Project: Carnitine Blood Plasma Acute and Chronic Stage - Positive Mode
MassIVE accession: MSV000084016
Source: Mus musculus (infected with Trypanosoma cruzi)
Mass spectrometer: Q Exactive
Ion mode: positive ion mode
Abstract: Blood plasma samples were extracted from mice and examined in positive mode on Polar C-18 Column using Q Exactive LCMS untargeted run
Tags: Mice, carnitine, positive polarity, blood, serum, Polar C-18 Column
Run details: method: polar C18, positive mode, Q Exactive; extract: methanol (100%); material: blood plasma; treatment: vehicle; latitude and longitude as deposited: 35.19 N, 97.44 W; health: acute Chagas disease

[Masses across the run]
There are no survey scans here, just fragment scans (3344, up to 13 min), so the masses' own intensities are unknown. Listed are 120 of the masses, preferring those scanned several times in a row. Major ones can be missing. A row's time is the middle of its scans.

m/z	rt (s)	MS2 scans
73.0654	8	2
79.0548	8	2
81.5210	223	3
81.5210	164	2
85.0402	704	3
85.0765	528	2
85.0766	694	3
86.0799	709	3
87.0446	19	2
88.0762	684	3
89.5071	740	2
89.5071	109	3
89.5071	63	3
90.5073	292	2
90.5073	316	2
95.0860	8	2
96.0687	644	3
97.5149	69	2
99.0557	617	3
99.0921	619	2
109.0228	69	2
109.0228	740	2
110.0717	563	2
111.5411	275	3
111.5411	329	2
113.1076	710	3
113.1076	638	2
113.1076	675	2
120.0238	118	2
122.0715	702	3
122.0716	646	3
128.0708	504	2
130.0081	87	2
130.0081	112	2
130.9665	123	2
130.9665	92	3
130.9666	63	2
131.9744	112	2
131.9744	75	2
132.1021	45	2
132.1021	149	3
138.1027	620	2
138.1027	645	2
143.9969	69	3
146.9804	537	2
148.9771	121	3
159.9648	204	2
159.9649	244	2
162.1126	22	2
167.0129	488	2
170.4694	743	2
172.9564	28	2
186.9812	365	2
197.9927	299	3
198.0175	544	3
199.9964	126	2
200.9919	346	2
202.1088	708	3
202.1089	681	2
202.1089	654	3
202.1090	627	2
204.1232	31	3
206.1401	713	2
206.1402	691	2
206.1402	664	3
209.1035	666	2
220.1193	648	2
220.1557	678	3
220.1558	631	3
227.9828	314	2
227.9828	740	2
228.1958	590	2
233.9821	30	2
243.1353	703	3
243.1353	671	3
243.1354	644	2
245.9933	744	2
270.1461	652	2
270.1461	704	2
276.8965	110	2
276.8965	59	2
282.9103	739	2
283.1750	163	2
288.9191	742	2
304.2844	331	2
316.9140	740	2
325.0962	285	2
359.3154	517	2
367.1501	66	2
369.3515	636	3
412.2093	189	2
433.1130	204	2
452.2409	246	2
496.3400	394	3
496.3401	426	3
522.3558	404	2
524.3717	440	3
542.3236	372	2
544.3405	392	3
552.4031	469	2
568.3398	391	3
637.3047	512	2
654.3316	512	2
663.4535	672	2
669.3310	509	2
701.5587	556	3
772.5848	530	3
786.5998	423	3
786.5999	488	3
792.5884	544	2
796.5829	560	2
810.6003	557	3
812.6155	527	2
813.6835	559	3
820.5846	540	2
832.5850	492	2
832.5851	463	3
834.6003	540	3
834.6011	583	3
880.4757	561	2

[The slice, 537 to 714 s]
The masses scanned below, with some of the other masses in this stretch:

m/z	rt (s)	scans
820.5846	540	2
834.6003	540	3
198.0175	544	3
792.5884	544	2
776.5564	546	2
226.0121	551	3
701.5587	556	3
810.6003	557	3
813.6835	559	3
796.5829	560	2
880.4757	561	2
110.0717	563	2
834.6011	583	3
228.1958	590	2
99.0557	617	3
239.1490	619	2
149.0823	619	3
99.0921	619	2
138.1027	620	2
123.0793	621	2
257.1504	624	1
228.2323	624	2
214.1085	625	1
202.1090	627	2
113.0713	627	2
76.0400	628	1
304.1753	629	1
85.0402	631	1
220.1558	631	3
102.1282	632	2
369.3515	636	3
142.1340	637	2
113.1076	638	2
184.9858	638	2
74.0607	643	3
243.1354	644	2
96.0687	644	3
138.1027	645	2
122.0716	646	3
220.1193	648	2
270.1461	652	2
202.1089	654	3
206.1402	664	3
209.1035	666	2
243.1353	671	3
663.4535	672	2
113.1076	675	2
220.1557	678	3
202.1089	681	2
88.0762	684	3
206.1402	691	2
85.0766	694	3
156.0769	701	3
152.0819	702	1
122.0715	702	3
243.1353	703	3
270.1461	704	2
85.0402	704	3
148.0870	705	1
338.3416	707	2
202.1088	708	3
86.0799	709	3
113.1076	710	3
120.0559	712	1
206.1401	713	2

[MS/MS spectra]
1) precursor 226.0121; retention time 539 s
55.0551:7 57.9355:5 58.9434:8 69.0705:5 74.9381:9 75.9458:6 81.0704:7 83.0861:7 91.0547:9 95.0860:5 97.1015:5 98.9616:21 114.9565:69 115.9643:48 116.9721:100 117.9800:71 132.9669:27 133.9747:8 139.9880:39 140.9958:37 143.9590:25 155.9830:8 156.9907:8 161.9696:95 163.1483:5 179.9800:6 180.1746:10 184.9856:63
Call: Reads as inorganic or metal-containing ion. Confidence 0.80.

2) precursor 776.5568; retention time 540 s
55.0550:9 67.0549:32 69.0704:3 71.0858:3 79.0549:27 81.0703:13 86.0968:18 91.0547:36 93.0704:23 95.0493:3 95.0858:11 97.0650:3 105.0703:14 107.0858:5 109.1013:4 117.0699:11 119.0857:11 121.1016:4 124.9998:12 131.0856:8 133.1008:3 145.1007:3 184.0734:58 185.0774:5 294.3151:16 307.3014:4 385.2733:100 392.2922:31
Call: Tentative composition C45H79NO7P+. Confidence 0.85. Likely class: Glycerophospholipids.
Assigned peaks:
- 392.2922 C20H43NO4P+
- 294.3151 C20H40N+
- 184.0734 C5H15NO4P+
- 131.0856 C10H11+
- 124.9998 C2H6O4P+
- 119.0857 C9H11+
- 117.0699 C9H9+
- 109.1013 C8H13+
- 107.0858 C8H11+
- 105.0703 C8H9+
- 95.0858 C7H11+
- 93.0704 C7H9+
- 91.0547 C7H7+
- 86.0968 C5H12N+
- 81.0703 C6H9+
- 79.0549 C6H7+
- 67.0549 C5H7+
- 55.0550 C4H7+

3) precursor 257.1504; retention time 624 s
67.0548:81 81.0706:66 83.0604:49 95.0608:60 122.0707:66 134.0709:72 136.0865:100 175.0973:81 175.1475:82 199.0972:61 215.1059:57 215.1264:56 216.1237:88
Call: Tentative composition C13H17N6+. A better scan would help confirm this. Confidence 0.81.
Assigned peaks:
- 136.0865 C7H10N3+
- 134.0709 C7H8N3+
- 122.0707 C6H8N3+
- 95.0608 C5H7N2+
- 83.0604 C4H7N2+
- 81.0706 C6H9+
- 67.0548 C5H7+

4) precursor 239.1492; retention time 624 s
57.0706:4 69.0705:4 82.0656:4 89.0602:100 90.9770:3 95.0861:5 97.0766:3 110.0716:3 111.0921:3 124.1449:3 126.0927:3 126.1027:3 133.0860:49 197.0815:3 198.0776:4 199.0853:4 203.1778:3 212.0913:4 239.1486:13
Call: Likely pentaethylene glycol, OCCOCCOCCOCCOCCO (C10H22O6, [M+H]+). Confidence 0.83. Likely class: Organooxygen compounds. A better scan would help confirm this.
Possible structures for C10H22O6 [M+H]+ (probability):
- pentaethylene glycol, OCCOCCOCCOCCOCCO 0.83
- other 0.17
Assigned peaks:
- 239.1486 C10H23O6+ (precursor)
- 133.0860 C6H13O3+ (piece *CCOCCOCCO)
- 95.0861 C7H11+
- 89.0602 C4H9O2+ (piece *CCOCCO)
- 57.0706 C4H9+

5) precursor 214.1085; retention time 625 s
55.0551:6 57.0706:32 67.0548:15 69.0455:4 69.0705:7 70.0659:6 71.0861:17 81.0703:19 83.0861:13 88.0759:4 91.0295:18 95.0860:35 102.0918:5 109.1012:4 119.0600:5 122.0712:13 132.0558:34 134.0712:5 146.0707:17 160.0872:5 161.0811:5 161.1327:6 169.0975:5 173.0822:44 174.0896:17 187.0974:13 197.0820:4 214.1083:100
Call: Tentative composition C11H12N5+. Confidence 0.69.
Assigned peaks:
- 214.1083 C11H12N5+ (precursor)
- 197.0820 C11H9N4+ (loss of NH3)
- 187.0974 C10H11N4+ (loss of HCN)
- 174.0896 C9H10N4+•
- 173.0822 C9H9N4+ (loss of C2H3N)
- 160.0872 C9H10N3+ (loss of C2H2N2)
- 134.0712 C7H8N3+ (loss of C4H4N2)
- 132.0558 C7H6N3+ (loss of C4H6N2)
- 122.0712 C6H8N3+ (loss of C5H4N2)
- 119.0600 C7H7N2+ (loss of C4H5N3)
- 91.0295 C5H3N2+
- 81.0703 C6H9+
- 70.0659 C4H8N+
- 69.0705 C5H9+
- 69.0455 C3H5N2+
- 67.0548 C5H7+
- 55.0551 C4H7+

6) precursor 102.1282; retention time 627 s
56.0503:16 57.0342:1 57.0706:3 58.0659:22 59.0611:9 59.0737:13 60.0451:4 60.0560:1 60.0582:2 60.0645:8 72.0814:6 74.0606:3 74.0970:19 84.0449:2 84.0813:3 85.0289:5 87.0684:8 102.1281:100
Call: Tentatively Triethylamine, CCN(CC)CC (C6H15N, [M+H]+). Confidence 0.58. Likely class: Organonitrogen compounds.
Possible structures for C6H15N [M+H]+ (probability):
- Triethylamine, CCN(CC)CC 0.58
- N,N-dimethylbutylamine, CCCCN(C)C 0.04
- hexylamine, CCCCCCN 0.03
- other 0.35
Assigned peaks:
- 102.1281 C6H16N+ (precursor)
- 74.0970 C4H12N+ (loss of C2H4)
- 72.0814 C4H10N+ (loss of C2H6)
- 58.0659 C3H8N+ (loss of C3H8)
- 57.0706 C4H9+ (loss of C2H7N)

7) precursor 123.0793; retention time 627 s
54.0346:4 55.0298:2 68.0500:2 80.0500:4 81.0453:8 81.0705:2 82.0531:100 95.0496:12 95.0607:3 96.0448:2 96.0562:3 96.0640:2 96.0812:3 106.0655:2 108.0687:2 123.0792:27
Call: Small ions: 95.0496 C6H7O+, 81.0453 C4H5N2+.

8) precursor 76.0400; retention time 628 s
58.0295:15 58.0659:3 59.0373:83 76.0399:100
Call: Tentative composition C2H6NO2+. Confidence 0.67.
Possible structures for C2H5NO2 [M+H]+ (probability):
- N,N-dihydroxyethenamine, C=CN(O)O 0.11
- Glycine, NCC(=O)O 0.08
- Nitroethane, CC[N+](=O)[O-] 0.06
- 2-hydroxyacetamide, NC(=O)CO 0.05
- Acetohydroxamic acid, CC(=O)NO 0.04
- other 0.66
Assigned peaks:
- 76.0399 C2H6NO2+ (precursor)
- 58.0295 C2H4NO+ (loss of H2O)

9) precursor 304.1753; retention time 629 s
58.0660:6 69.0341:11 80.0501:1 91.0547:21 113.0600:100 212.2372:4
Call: Likely C=C(C)C(=O)OCCOCCOCCOC(=O)C(=C)C (C14H22O6, [M+NH4]+). Confidence 0.75.
Possible structures for C14H22O6 [M+NH4]+ (probability):
- C=C(C)C(=O)OCCOCCOCCOC(=O)C(=C)C 0.75
- other 0.25
Assigned peaks:
- 113.0600 C6H9O2+ (piece *CCOC(=O)C(=C)C)
- 91.0547 C7H7+
- 69.0341 C4H5O+ (piece *C(=O)C(=C)C)

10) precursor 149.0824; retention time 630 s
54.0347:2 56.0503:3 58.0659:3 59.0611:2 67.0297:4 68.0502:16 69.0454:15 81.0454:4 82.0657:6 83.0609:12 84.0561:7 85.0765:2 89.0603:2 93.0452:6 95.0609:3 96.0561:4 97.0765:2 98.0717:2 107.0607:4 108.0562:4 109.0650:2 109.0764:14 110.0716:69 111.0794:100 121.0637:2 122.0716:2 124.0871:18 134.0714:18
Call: Tentative composition C7H9N4+.

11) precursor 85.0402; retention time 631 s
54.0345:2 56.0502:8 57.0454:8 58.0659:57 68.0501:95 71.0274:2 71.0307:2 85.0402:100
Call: Ion C3H5N2O+, likely [M+H]+ of C3H4N2O; structure open.

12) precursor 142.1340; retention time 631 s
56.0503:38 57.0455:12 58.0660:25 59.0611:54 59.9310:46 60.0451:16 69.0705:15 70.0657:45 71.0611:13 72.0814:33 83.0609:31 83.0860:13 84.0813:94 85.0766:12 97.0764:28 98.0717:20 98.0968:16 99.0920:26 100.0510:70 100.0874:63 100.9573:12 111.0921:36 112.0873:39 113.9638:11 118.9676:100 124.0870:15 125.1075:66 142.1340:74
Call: Ion formula C7H16N3+; adduct and structure open. Confidence 0.96.
Assigned peaks:
- 142.1340 C7H16N3+ (precursor)
- 125.1075 C7H13N2+ (loss of NH3)
- 112.0873 C5H10N3+ (loss of C2H6)
- 111.0921 C6H11N2+ (loss of CH5N)
- 100.0874 C4H10N3+ (loss of C3H6)
- 99.0920 C5H11N2+ (loss of C2H5N)
- 98.0968 C6H12N+ (loss of CH4N2)
- 98.0717 C4H8N3+ (loss of C3H8)
- 97.0764 C5H9N2+ (loss of C2H7N)
- 85.0766 C4H9N2+ (loss of C3H7N)
- 84.0813 C5H10N+ (loss of C2H6N2)
- 83.0860 C6H11+ (loss of CH5N3)
- 83.0609 C4H7N2+ (loss of C3H9N)
- 72.0814 C4H10N+ (loss of C3H6N2)
- 71.0611 C3H7N2+ (loss of C4H9N)
- 70.0657 C4H8N+ (loss of C3H8N2)
- 69.0705 C5H9+ (loss of C2H7N3)
- 59.0611 C2H7N2+ (loss of C5H9N)
- 58.0660 C3H8N+ (loss of C4H8N2)
- 57.0455 C2H5N2+ (loss of C5H11N)
- 56.0503 C3H6N+ (loss of C4H10N2)

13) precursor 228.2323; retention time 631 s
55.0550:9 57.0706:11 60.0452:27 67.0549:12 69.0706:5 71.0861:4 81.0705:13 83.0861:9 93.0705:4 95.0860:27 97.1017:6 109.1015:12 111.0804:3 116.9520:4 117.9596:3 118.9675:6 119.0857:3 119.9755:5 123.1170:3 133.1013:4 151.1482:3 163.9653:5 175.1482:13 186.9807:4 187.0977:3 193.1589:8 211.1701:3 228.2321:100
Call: Ion C14H30NO+, likely [M+H]+ of C14H29NO; structure open. Confidence 0.86.
Possible structures for C14H29NO [M+H]+ (probability):
- Tetradecanamide, CCCCCCCCCCCCCC(N)=O 0.15
- N-dodecylacetamide, CCCCCCCCCCCCNC(C)=O 0.07
- other 0.78
Assigned peaks:
- 228.2321 C14H30NO+ (precursor)
- 151.1482 C11H19+
- 123.1170 C9H15+
- 111.0804 C7H11O+
- 109.1015 C8H13+
- 97.1017 C7H13+
- 95.0860 C7H11+
- 93.0705 C7H9+
- 83.0861 C6H11+
- 81.0705 C6H9+
- 71.0861 C5H11+
- 69.0706 C5H9+
- 67.0549 C5H7+
- 60.0452 C2H6NO+
- 57.0706 C4H9+
- 55.0550 C4H7+

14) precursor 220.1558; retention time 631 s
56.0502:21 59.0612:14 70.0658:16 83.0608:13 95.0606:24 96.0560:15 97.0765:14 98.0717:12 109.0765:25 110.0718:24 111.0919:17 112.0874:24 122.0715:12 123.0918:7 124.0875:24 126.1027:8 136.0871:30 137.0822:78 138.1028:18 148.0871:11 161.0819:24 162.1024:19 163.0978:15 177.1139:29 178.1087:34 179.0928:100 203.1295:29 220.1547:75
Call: Losses from the precursor: NH3 to 203.1295, C3H6 to 178.1087, C3H9N to 161.0819. Small ions: 162.1024 C9H12N3+, 148.0871 C8H10N3+, 138.1028 C7H12N3+, 136.0871 C7H10N3+, 126.1027 C6H12N3+, 123.0918 C7H11N2+, 122.0715 C6H8N3+, 112.0874 C5H10N3+, 111.0919 C6H11N2+, 109.0765 C6H9N2+, 98.0717 C4H8N3+, 97.0765 C5H9N2+, 96.0560 C4H6N3+, 95.0606 C5H7N2+, 83.0608 C4H7N2+, 70.0658 C4H8N+, 59.0612 C2H7N2+, 56.0502 C3H6N+.

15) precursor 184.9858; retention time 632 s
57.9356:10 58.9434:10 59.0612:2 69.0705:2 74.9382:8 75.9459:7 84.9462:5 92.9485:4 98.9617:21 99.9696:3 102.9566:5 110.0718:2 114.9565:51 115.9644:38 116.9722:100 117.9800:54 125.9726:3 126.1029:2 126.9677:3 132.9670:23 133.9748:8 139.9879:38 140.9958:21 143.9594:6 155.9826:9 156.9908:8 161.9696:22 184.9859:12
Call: Reads as inorganic or metal-containing ion. Confidence 0.80.

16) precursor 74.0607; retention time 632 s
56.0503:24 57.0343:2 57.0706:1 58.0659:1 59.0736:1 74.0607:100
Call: Tentative composition C3H8NO+. Confidence 0.89.
Possible structures for C3H7NO [M+H]+ (probability):
- 2-aminoprop-2-en-1-ol, C=C(N)CO 0.15
- N-Methylacetamide, CNC(C)=O 0.11
- Propanamide, CCC(N)=O 0.09
- 3-aminoprop-2-en-1-ol, NC=CCO 0.08
- Aminoacetone, CC(=O)CN 0.07
- other 0.50
Assigned peaks:
- 74.0607 C3H8NO+ (precursor)
- 57.0343 C3H5O+ (loss of NH3)
- 56.0503 C3H6N+ (loss of H2O)

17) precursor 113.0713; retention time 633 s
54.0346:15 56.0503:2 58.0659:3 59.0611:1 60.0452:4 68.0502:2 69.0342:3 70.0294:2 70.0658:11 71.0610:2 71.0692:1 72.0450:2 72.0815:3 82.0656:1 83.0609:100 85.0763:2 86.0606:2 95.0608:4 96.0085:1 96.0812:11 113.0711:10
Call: Ion C5H9N2O+, likely [M+H]+ of C5H8N2O; structure open. Confidence 0.76.
Assigned peaks:
- 113.0711 C5H9N2O+ (precursor)
- 95.0608 C5H7N2+ (loss of H2O)
- 83.0609 C4H7N2+ (loss of CH2O)
- 70.0658 C4H8N+ (loss of HNCO)
- 60.0452 C2H6NO+ (loss of C3H3N)
- 54.0346 C3H4N+ (loss of C2H5NO)

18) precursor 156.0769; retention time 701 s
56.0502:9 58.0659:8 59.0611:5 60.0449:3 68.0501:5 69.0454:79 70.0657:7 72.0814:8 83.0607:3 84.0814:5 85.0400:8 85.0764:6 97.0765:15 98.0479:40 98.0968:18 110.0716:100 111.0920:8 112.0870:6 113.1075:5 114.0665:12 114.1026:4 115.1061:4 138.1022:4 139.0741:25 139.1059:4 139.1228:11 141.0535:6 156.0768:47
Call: Ion C6H10N3O2+, likely [M+H]+ of C6H9N3O2; structure open. Confidence 0.85.
Possible structures for C6H9N3O2 [M+H]+ (probability):
- histidine, NC(Cc1c[nH]cn1)C(=O)O 0.13
- 3-(1-Pyrazolyl)-alanine, NC(Cn1cccn1)C(=O)O 0.07
- 2-(pyrazol-1-ylamino)propanoic acid, CC(Nn1cccn1)C(=O)O 0.07
- other 0.73
Assigned peaks:
- 156.0768 C6H10N3O2+ (precursor)
- 139.0741 C6H9N3O+•
- 114.0665 C4H8N3O+ (loss of C2H2O)
- 112.0870 C5H10N3+ (loss of CO2)
- 110.0716 C5H8N3+ (loss of CH2O2)
- 97.0765 C5H9N2+ (loss of CHNO2)
- 85.0764 C4H9N2+ (loss of C2HNO2)
- 85.0400 C3H5N2O+ (loss of C3H5NO)
- 84.0814 C5H10N+ (loss of CN2O2)
- 72.0814 C4H10N+ (loss of C2N2O2)
- 70.0657 C4H8N+ (loss of C2H2N2O2)
- 69.0454 C3H5N2+ (loss of C3H5NO2)
- 68.0501 C4H6N+ (loss of C2H4N2O2)
- 59.0611 C2H7N2+ (loss of C4H3NO2)
- 58.0659 C3H8N+ (loss of C3H2N2O2)
- 56.0502 C3H6N+

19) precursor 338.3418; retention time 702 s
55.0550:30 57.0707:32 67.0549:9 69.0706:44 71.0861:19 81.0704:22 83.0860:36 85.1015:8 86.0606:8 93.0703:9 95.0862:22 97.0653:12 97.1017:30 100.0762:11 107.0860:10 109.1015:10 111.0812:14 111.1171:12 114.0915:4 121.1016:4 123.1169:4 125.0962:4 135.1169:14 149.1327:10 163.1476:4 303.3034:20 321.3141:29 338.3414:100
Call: [M+H]+ of FA 22:1 amide, C22H43NO; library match, given at the level the spectrum supports. Double-bond position and branching are not determined.
Assigned peaks:
- 338.3414 C22H44NO+ (precursor)
- 163.1476 C12H19+
- 149.1327 C11H17+
- 135.1169 C10H15+
- 125.0962 C8H13O+
- 123.1169 C9H15+
- 121.1016 C9H13+
- 114.0915 C6H12NO+
- 111.1171 C8H15+
- 111.0812 C7H11O+
- 109.1015 C8H13+
- 107.0860 C8H11+
- 100.0762 C5H10NO+
- 97.1017 C7H13+
- 97.0653 C6H9O+
- 95.0862 C7H11+
- 93.0703 C7H9+
- 86.0606 C4H8NO+
- 85.1015 C6H13+
- 83.0860 C6H11+
- 81.0704 C6H9+
- 71.0861 C5H11+
- 69.0706 C5H9+
- 67.0549 C5H7+
- 57.0707 C4H9+
- 55.0550 C4H7+

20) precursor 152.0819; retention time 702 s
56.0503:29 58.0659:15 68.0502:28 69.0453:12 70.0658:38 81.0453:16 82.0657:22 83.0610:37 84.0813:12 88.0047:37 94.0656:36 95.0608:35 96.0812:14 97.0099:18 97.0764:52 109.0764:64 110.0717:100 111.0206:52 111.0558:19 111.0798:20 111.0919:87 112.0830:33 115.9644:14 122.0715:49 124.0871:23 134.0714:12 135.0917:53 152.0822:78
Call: Ion formula C7H10N3O+; adduct and structure open. Confidence 0.94.
Assigned peaks:
- 152.0822 C7H10N3O+ (precursor)
- 134.0714 C7H8N3+ (loss of H2O)
- 124.0871 C6H10N3+ (loss of CO)
- 122.0715 C6H8N3+ (loss of CH2O)
- 111.0558 C5H7N2O+ (loss of C2H3N)
- 110.0717 C5H8N3+ (loss of C2H2O)
- 109.0764 C6H9N2+ (loss of HNCO)
- 97.0764 C5H9N2+ (loss of C2HNO)
- 96.0812 C6H10N+ (loss of CN2O)
- 95.0608 C5H7N2+ (loss of C2H3NO)
- 94.0656 C6H8N+ (loss of CH2N2O)
- 84.0813 C5H10N+ (loss of C2N2O)
- 83.0610 C4H7N2+ (loss of C3H3NO)
- 82.0657 C5H8N+ (loss of C2H2N2O)
- 81.0453 C4H5N2+ (loss of C3H5NO)
- 70.0658 C4H8N+ (loss of C3H2N2O)
- 69.0453 C3H5N2+ (loss of C4H5NO)
- 68.0502 C4H6N+ (loss of C3H4N2O)
- 58.0659 C3H8N+ (loss of C4H2N2O)
- 56.0503 C3H6N+ (loss of C4H4N2O)

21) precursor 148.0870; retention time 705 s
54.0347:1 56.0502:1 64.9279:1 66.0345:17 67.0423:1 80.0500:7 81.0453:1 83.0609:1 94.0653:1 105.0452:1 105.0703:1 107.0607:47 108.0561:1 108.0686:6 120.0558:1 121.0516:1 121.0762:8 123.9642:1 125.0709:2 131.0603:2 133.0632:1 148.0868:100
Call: Ion formula C8H10N3+; adduct and structure open. Confidence 1.00.
Assigned peaks:
- 148.0868 C8H10N3+ (precursor)
- 121.0762 C7H9N2+ (loss of HCN)
- 108.0686 C6H8N2+•
- 107.0607 C6H7N2+ (loss of C2H3N)
- 80.0500 C5H6N+ (loss of C3H4N2)
- 66.0345 C4H4N+ (loss of C4H6N2)

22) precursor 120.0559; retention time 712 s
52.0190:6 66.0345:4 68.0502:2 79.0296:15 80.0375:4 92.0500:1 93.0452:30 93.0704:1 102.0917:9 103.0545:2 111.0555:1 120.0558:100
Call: Ion formula C6H6N3+; adduct and structure open. Confidence 1.00.
Assigned peaks:
- 120.0558 C6H6N3+ (precursor)
- 93.0452 C5H5N2+ (loss of HCN)
- 80.0375 C4H4N2+•
- 79.0296 C4H3N2+ (loss of C2H3N)
- 66.0345 C4H4N+ (loss of C2H2N2)
- 52.0190 C3H2N+ (loss of C3H4N2)

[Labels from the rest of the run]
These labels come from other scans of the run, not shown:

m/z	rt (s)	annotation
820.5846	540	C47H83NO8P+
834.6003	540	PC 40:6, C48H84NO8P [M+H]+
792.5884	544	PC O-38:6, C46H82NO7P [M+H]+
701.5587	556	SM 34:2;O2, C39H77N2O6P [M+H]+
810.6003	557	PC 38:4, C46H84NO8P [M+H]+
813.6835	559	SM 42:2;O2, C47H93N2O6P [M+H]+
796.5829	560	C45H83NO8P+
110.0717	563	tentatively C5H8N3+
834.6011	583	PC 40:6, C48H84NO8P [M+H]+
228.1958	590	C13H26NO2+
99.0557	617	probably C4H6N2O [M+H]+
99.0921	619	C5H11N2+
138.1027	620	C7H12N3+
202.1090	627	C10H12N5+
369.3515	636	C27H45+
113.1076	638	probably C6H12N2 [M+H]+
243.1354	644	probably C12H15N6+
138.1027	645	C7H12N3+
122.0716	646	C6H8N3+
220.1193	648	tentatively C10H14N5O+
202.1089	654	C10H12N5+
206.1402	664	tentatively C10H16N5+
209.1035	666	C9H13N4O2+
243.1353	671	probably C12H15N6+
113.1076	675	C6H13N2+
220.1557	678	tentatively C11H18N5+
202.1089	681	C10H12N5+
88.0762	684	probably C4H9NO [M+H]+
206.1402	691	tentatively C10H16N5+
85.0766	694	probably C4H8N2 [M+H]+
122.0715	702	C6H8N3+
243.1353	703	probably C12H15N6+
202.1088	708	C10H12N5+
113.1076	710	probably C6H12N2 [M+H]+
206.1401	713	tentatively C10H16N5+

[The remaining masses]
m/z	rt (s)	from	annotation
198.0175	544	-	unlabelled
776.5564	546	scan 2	tentatively C45H79NO7P+
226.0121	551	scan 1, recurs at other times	probably an inorganic or metal-containing ion (perhaps background, or a peak's tail)
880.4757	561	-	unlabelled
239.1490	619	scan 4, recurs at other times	likely pentaethylene glycol, C10H22O6 [M+H]+, usually a lab contaminant (perhaps background, or a peak's tail)
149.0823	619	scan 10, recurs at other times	tentatively C7H9N4+ (perhaps background, or a peak's tail)
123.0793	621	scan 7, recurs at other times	unlabelled (perhaps background, or a peak's tail)
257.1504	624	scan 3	tentatively C13H17N6+
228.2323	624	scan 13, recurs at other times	probably C14H29NO [M+H]+ (perhaps background, or a peak's tail)
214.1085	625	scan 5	tentatively C11H12N5+
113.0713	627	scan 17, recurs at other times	probably C5H8N2O [M+H]+ (perhaps background, or a peak's tail)
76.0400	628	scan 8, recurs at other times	tentatively C2H6NO2+ (perhaps background, or a peak's tail)
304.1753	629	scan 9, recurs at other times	likely C=C(C)C(=O)OCCOCCOCCOC(=O)C(=C)C, C14H22O6 [M+NH4]+, usually a lab contaminant (perhaps background, or a peak's tail)
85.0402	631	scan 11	probably C3H4N2O [M+H]+
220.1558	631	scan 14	unlabelled
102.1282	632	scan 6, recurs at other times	tentatively Triethylamine, C6H15N [M+H]+, usually a lab contaminant (perhaps background, or a peak's tail)
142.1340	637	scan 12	C7H16N3+
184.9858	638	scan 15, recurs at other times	probably an inorganic or metal-containing ion (perhaps background, or a peak's tail)
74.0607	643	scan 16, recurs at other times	tentatively C3H8NO+ (perhaps background, or a peak's tail)
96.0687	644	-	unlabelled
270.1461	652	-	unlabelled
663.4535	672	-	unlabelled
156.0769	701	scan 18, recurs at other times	probably C6H9N3O2 [M+H]+ (perhaps background, or a peak's tail)
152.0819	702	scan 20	C7H10N3O+
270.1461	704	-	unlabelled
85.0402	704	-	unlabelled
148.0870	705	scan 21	C8H10N3+
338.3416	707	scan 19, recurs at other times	putatively FA 22:1 amide, C22H43NO [M+H]+, usually a lab contaminant (perhaps background, or a peak's tail)
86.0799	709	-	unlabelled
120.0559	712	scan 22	C6H6N3+